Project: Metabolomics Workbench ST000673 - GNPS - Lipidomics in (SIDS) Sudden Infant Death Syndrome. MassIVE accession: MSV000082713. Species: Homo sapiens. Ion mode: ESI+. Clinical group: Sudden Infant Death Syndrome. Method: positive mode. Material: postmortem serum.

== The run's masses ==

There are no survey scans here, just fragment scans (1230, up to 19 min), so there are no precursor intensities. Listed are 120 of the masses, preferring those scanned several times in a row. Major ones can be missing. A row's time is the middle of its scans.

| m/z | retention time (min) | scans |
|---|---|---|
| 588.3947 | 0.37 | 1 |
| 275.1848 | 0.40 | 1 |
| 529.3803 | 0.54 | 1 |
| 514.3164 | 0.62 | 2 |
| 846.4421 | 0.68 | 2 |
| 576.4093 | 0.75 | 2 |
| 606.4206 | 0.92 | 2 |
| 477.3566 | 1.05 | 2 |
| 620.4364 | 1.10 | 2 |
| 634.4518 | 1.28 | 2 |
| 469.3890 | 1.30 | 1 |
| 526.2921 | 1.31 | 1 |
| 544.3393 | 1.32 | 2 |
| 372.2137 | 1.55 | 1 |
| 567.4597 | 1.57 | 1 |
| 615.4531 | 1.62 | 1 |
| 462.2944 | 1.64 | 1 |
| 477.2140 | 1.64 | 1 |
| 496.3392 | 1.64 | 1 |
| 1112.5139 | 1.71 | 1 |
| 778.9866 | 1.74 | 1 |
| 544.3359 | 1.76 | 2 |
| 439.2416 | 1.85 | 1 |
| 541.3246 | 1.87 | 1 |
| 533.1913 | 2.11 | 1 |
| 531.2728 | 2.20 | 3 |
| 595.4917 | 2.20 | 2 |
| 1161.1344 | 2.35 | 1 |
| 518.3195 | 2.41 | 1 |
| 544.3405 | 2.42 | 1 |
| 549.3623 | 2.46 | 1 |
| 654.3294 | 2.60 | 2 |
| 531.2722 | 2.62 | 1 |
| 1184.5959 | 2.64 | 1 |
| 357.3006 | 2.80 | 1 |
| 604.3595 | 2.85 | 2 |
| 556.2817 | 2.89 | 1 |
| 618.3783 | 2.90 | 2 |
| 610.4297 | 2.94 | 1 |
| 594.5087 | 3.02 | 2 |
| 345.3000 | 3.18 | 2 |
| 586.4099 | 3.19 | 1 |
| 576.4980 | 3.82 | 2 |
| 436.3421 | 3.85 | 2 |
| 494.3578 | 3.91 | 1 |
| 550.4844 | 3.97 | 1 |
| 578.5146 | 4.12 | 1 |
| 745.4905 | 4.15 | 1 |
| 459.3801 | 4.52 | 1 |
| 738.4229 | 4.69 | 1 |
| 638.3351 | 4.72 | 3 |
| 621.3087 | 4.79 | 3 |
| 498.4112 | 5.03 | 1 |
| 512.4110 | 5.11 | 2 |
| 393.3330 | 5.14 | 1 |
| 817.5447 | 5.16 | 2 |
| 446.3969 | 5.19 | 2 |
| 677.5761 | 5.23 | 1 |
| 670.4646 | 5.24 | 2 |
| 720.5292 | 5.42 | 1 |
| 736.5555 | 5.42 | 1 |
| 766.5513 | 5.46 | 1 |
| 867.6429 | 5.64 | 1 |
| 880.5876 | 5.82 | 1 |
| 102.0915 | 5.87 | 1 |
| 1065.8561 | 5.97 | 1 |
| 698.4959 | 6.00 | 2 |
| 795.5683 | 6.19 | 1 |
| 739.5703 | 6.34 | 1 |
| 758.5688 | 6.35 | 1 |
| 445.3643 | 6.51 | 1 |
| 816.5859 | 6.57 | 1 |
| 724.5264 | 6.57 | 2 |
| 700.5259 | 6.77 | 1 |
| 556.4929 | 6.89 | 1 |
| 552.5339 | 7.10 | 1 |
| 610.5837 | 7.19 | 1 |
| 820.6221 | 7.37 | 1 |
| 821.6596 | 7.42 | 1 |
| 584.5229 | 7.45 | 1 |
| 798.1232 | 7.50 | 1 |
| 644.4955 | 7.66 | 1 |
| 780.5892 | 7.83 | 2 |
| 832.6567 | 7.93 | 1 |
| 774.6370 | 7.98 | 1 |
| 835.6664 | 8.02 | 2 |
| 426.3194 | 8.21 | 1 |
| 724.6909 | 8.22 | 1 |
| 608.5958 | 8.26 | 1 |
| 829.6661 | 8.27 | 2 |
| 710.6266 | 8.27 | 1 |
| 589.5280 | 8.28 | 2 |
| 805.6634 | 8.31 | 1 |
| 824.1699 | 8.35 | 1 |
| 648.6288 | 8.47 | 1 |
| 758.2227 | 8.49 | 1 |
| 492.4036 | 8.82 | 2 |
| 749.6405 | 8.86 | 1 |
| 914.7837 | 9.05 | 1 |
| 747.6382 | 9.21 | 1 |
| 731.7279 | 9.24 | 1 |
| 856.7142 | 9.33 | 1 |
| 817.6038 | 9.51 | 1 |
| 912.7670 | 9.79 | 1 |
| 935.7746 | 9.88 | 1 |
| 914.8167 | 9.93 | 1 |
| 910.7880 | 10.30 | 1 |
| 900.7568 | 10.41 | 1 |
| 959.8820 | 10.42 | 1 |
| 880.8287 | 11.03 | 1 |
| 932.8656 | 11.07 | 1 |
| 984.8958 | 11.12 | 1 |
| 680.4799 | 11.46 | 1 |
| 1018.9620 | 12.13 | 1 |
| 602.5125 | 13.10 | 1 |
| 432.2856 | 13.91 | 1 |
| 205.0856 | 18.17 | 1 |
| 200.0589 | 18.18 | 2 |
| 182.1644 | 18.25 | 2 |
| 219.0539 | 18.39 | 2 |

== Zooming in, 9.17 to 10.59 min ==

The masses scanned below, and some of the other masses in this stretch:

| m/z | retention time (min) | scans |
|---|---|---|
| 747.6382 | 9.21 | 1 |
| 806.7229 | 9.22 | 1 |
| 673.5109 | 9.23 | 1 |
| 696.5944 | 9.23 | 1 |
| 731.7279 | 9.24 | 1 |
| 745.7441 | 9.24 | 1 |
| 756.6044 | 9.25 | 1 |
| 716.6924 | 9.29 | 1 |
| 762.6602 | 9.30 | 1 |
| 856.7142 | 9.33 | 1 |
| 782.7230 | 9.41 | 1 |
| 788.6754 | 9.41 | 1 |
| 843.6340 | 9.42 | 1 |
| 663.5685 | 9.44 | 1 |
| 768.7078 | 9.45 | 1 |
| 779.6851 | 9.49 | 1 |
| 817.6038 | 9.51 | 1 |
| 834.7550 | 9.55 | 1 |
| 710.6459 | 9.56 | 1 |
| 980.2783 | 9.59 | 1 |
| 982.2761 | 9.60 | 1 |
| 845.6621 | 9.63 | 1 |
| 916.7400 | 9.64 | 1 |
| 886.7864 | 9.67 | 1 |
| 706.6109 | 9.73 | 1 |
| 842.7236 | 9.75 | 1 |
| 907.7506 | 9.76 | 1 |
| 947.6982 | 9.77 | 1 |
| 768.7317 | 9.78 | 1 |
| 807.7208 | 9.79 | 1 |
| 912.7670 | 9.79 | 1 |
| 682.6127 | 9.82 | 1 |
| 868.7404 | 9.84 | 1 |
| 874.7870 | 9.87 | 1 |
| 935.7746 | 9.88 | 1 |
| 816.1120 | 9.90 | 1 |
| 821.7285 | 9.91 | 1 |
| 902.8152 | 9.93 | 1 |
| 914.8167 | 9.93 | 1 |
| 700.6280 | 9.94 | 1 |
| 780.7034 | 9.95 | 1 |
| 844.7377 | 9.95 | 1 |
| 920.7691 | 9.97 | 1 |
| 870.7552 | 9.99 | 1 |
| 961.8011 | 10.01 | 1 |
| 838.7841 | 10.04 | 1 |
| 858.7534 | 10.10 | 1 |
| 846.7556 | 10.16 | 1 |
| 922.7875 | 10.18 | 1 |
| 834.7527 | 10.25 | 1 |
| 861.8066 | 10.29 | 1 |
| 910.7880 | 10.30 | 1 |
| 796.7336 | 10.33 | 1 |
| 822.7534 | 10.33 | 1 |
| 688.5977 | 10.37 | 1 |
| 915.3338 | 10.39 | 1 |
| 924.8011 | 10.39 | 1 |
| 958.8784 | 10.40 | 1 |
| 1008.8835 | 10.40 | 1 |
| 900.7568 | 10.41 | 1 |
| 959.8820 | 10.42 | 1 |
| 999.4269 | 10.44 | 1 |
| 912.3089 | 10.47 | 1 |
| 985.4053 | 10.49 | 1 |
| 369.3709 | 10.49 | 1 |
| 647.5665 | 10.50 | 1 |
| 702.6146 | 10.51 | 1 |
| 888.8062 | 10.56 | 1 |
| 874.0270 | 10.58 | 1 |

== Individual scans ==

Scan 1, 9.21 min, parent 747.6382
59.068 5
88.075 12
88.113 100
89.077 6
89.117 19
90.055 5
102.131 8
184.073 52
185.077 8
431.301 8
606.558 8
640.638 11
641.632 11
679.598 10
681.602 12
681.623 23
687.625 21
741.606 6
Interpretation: SM 37:0;O2, C42H87N2O6P, [M+H]+; sphingomyelin by its class-specific fragments.
Annotated peaks: 88.075 = C4H10NO+; 88.113 = C5H14N+; 90.055 = C3H8NO2+; 184.073 = C5H15NO4P+; 606.558 = C35H77NO4P+ (C7H11NO2 lost)

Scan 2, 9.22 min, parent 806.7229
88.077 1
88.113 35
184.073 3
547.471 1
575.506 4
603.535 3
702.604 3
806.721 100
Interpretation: Ion formula C50H96NO6+; adduct and structure open. A better scan would help confirm this.

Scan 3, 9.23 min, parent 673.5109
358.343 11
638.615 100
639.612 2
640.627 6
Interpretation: Likely inorganic or metal-containing ion.

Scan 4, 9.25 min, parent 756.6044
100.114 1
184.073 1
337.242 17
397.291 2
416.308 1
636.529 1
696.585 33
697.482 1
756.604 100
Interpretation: Losses from the precursor: C2H4O2 to 696.585. Ranked ion formulas (unconfirmed): C47H83NO4P+, score 0.11. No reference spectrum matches.

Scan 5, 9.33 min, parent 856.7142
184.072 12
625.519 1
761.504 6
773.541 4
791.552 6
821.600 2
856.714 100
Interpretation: Lipid: PC O-42:2 (C50H98NO7P, [M+H]+). Only the total of carbons and double bonds is known.
Annotated peaks: 184.072 = C5H15NO4P+; 625.519 = C34H74O7P+; 856.714 = C50H99NO7P+ precursor

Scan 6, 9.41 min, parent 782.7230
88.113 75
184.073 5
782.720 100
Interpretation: Ion formula C48H96NO6+; adduct and structure open.

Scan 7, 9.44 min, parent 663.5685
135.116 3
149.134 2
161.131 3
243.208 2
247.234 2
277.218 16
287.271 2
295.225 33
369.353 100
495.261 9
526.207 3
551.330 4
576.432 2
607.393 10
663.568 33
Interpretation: Ion formula C45H75O3+; adduct and structure open. This ion alone may not settle the call.
Annotated peaks: 277.218 = C18H29O2+; 295.225 = C18H31O3+; 369.353 = C27H45+; 663.568 = C45H75O3+ precursor

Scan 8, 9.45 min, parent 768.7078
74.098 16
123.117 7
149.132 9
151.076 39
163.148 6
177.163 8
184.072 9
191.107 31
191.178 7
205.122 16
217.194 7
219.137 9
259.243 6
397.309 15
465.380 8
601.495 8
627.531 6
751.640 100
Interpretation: Low-mass fragments fit 163.148 C12H19+, 149.132 C11H17+, 123.117 C9H15+. No formula scored well. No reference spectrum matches.

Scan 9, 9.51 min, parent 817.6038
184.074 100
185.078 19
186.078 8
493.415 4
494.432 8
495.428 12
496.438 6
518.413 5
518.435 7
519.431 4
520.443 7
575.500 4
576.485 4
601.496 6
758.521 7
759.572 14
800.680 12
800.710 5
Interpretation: A weak lead: PC 36:3;O, C44H82NO9P, [M+NH4]+.
Annotated peaks: 184.074 = C5H15NO4P+; 494.432 = C27H61NO4P+; 495.428 = C26H60N2O4P+; 496.438 = C30H58NO4+; 518.435 = C29H61NO4P+; 601.496 = C35H70O5P+

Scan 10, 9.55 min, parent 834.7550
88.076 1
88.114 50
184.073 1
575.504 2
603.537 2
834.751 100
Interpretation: Best ion formula, uncertain: C52H100NO6+. A better scan would help confirm this.

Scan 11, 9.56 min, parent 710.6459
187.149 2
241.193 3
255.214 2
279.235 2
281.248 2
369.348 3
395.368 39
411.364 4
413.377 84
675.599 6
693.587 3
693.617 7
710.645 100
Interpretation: Best ion formula, uncertain: C47H84NO3+.
Annotated peaks: 395.368 = C29H47+; 411.364 = C29H47O+; 413.377 = C29H49O+; 693.617 = C47H81O3+ (NH3 lost); 710.645 = C47H84NO3+ precursor

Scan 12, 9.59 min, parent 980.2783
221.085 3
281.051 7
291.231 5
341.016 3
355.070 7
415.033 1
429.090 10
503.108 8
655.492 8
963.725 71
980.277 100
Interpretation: Likely siloxane background ion. A better scan would help confirm this.

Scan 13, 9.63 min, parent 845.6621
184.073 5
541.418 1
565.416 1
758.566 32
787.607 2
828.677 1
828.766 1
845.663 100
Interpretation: Ion formula C53H90NaO6+; adduct and structure open. This ion alone may not settle the call.

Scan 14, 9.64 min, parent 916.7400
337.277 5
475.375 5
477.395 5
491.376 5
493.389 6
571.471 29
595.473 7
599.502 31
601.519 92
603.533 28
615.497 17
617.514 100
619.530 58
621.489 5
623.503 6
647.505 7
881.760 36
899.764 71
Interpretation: Best ion formula, uncertain: C59H98NO6+.
Annotated peaks: 475.375 = C30H51O4+; 477.395 = C30H53O4+; 493.389 = C30H53O5+; 571.471 = C37H63O4+; 595.473 = C39H63O4+; 599.502 = C39H67O4+; 601.519 = C39H69O4+; 603.533 = C39H71O4+; 615.497 = C39H67O5+; 617.514 = C39H69O5+; 619.530 = C39H71O5+; 621.489 = C41H65O4+; 623.503 = C41H67O4+; 647.505 = C43H67O4+

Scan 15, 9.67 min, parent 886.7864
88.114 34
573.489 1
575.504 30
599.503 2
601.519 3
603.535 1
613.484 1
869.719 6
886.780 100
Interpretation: Ion formula C56H104NO6+; adduct and structure open.

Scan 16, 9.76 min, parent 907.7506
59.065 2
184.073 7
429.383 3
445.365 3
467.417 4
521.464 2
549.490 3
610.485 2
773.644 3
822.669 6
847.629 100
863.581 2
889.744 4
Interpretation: Best ion formula, uncertain: C57H99N2O6+. This ion alone may not settle the call.

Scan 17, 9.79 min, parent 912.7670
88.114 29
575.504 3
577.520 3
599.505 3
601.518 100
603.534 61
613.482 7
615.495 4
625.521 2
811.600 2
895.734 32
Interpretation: Best ion formula, uncertain: C57H102NO7+.
Annotated peaks: 601.518 = C39H69O4+; 603.534 = C39H71O4+; 613.482 = C39H65O5+; 895.734 = C57H99O7+ (NH3 lost)

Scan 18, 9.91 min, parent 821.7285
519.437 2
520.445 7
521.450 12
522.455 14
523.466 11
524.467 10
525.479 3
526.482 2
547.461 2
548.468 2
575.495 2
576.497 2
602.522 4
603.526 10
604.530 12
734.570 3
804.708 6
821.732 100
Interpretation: Best ion formula, uncertain: C50H97N2O6+.
Annotated peaks: 519.437 = C28H59N2O6+; 521.450 = C28H61N2O6+; 522.455 = C32H60NO4+; 524.467 = C32H62NO4+; 526.482 = C32H64NO4+; 547.461 = C34H61NO4+•; 548.468 = C34H62NO4+; 575.495 = C36H65NO4+•; 576.497 = C36H66NO4+; 603.526 = C38H69NO4+•; 604.530 = C38H70NO4+; 804.708 = C50H94NO6+ (NH3 lost); 821.732 = C50H97N2O6+ precursor

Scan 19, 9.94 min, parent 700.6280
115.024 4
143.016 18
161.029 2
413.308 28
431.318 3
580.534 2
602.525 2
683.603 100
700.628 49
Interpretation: Tentatively octadecyl 3-(3-octadecoxy-3-oxopropyl)sulfanylpropanoate, CCCCCCCCCCCCCCCCCCOC(=O)CCSCCC(=O)OCCCCCCCCCCCCCCCCCC or a related isomer (C42H82O4S, [M+NH4]+).
Annotated peaks: 143.016 = C6H7O2S+; 683.603 = C42H83O4S+ (NH3 lost); 700.628 = C42H86NO4S+ precursor

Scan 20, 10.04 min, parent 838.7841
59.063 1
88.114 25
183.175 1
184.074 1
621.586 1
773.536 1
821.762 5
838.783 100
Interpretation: Best ion formula, uncertain: C52H104NO6+.

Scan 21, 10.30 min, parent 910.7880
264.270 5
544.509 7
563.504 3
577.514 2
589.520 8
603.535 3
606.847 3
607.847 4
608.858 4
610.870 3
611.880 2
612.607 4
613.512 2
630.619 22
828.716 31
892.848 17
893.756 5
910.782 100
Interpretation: Ion formula C58H104NO6+; adduct and structure open.
Annotated peaks: 264.270 = C18H34N+; 544.509 = C36H66NO2+; 563.504 = C36H67O4+; 589.520 = C38H69O4+; 603.535 = C39H71O4+; 612.607 = C42H78NO+; 630.619 = C42H80NO2+; 828.716 = C53H96O6+•; 893.756 = C58H101O6+ (NH3 lost); 910.782 = C58H104NO6+ precursor

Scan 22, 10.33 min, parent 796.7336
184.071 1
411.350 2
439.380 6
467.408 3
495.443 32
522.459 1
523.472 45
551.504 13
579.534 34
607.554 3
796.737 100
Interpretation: Lipid: TG 46:0 (C49H94O6, [M+NH4]+). Sum composition; the individual chains are not resolved.
Annotated peaks: 439.380 = C27H51O4+; 467.408 = C29H55O4+; 495.443 = C31H59O4+; 523.472 = C33H63O4+; 551.504 = C35H67O4+; 579.534 = C37H71O4+; 796.737 = C49H98NO6+ precursor

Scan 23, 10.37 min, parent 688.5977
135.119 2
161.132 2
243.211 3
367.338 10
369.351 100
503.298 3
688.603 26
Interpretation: [M+NH4]+ of C47H74O2. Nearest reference: CE 20:5; the fit is partial.
Annotated peaks: 161.132 = C12H17+; 243.211 = C18H27+; 369.351 = C27H45+; 688.603 = C47H78NO2+ precursor

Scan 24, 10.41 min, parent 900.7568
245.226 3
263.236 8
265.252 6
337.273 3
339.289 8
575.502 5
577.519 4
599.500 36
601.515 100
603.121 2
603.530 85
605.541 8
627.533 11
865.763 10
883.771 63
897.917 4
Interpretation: Best ion formula, uncertain: C54H103NNaO7+. This ion alone may not settle the call.
Annotated peaks: 599.500 = C37H68NaO4+; 601.515 = C37H70NaO4+; 603.530 = C37H72NaO4+; 627.533 = C39H72NaO4+

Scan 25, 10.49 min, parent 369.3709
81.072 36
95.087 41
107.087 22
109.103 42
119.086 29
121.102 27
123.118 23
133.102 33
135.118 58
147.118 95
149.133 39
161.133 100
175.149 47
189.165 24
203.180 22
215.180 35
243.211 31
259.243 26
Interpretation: Low-mass fragments fit 161.133 C12H17+, 149.133 C11H17+, 147.118 C11H15+, 135.118 C10H15+, 133.102 C10H13+, 123.118 C9H15+, 121.102 C9H13+, 119.086 C9H11+. Ranked ion formulas (unconfirmed): C24H49O2+, score 0.47. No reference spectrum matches.

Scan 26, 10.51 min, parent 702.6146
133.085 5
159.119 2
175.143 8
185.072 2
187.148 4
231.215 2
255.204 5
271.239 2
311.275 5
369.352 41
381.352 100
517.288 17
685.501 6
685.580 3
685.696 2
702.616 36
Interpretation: Tentatively SE 28:2/20:4, CCC=CCC=CCC=CCC=CCCCCCCC(=O)OC1CCC2(C)C(=CCC3C2CCC2(C)C(C(C)C=CC(C)C(C)C)CCC32)C1 or a related isomer (C48H76O2, [M+NH4]+).
Annotated peaks: 187.148 = C14H19+; 311.275 = C23H35+; 369.352 = C27H45+; 381.352 = C28H45+; 702.616 = C48H80NO2+ precursor

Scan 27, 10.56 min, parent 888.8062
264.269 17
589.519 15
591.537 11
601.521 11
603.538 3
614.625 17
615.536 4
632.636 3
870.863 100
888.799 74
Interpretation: Ion formula C56H106NO6+; adduct and structure open.

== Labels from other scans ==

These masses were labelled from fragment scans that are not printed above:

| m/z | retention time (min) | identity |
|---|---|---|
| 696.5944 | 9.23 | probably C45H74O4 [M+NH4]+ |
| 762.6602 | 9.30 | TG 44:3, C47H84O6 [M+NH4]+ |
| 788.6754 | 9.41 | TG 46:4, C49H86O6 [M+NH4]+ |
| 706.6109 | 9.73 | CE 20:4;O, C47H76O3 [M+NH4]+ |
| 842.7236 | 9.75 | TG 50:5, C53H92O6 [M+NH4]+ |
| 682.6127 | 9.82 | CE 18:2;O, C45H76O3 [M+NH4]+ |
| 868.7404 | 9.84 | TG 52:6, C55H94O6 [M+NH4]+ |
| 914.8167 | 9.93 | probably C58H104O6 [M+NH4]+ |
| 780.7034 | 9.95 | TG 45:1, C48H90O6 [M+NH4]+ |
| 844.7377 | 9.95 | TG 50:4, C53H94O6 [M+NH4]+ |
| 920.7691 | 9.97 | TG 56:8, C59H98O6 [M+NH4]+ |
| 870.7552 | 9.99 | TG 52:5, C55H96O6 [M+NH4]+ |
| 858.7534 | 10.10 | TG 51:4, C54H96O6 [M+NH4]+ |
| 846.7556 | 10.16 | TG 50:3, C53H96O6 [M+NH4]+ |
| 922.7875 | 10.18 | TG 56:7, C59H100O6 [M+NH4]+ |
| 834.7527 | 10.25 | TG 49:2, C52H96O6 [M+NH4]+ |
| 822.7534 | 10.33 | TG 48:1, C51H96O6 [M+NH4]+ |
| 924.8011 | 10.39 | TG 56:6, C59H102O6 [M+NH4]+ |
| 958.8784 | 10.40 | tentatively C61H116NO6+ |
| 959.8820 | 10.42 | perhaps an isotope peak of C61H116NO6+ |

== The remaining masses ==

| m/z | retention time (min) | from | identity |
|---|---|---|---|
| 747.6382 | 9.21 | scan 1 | SM 37:0;O2, C42H87N2O6P [M+H]+ |
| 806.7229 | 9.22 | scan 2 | probably C50H96NO6+ |
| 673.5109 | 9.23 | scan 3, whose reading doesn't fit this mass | unlabelled |
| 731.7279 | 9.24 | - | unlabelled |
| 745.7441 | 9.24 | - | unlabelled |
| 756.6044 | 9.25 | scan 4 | unlabelled |
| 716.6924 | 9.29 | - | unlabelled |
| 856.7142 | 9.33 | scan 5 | PC O-42:2, C50H98NO7P [M+H]+ |
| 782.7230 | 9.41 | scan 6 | probably C48H96NO6+ |
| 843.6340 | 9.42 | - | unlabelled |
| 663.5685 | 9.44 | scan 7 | probably C45H75O3+ |
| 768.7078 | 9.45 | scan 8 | unlabelled |
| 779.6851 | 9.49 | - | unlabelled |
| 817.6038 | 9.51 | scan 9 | tentatively PC 36:3;O, C44H82NO9P [M+NH4]+ |
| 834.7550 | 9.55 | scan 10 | tentatively C52H100NO6+ |
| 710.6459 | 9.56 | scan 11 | tentatively C47H84NO3+ |
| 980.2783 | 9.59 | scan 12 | probably a siloxane background ion |
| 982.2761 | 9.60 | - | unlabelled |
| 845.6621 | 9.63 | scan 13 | probably C53H90NaO6+ |
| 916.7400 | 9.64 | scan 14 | tentatively C59H98NO6+ |
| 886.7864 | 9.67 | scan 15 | probably C56H104NO6+ |
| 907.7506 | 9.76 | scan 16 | tentatively C57H99N2O6+ |
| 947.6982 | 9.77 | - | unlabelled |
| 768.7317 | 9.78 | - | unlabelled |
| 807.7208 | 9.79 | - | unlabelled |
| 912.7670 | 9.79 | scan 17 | tentatively C57H102NO7+ |
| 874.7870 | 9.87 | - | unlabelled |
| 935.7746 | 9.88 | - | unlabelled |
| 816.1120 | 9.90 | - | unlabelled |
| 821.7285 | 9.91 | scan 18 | tentatively C50H97N2O6+ |
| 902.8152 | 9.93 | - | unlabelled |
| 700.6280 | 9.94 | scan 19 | tentatively octadecyl 3-(3-octadecoxy-3-oxopropyl)sulfanylpropanoate or an isomer, C42H82O4S [M+NH4]+, usually a lab contaminant |
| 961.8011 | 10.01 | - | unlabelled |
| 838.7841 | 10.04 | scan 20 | tentatively C52H104NO6+ |
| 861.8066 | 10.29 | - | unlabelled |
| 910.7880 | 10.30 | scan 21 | C58H104NO6+ |
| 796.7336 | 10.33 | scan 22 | TG 46:0, C49H94O6 [M+NH4]+ |
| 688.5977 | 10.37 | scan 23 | tentatively CE 20:5 or an isomer, C47H74O2 [M+NH4]+ |
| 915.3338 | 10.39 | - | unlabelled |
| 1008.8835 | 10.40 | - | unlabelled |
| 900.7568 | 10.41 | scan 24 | tentatively C54H103NNaO7+ |
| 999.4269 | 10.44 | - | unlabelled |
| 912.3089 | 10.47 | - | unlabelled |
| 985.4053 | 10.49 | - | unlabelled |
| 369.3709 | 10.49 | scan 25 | unlabelled |
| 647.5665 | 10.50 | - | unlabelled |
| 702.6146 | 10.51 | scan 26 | tentatively SE 28:2/20:4 or an isomer, C48H76O2 [M+NH4]+ |
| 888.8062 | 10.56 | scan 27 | probably C56H106NO6+ |
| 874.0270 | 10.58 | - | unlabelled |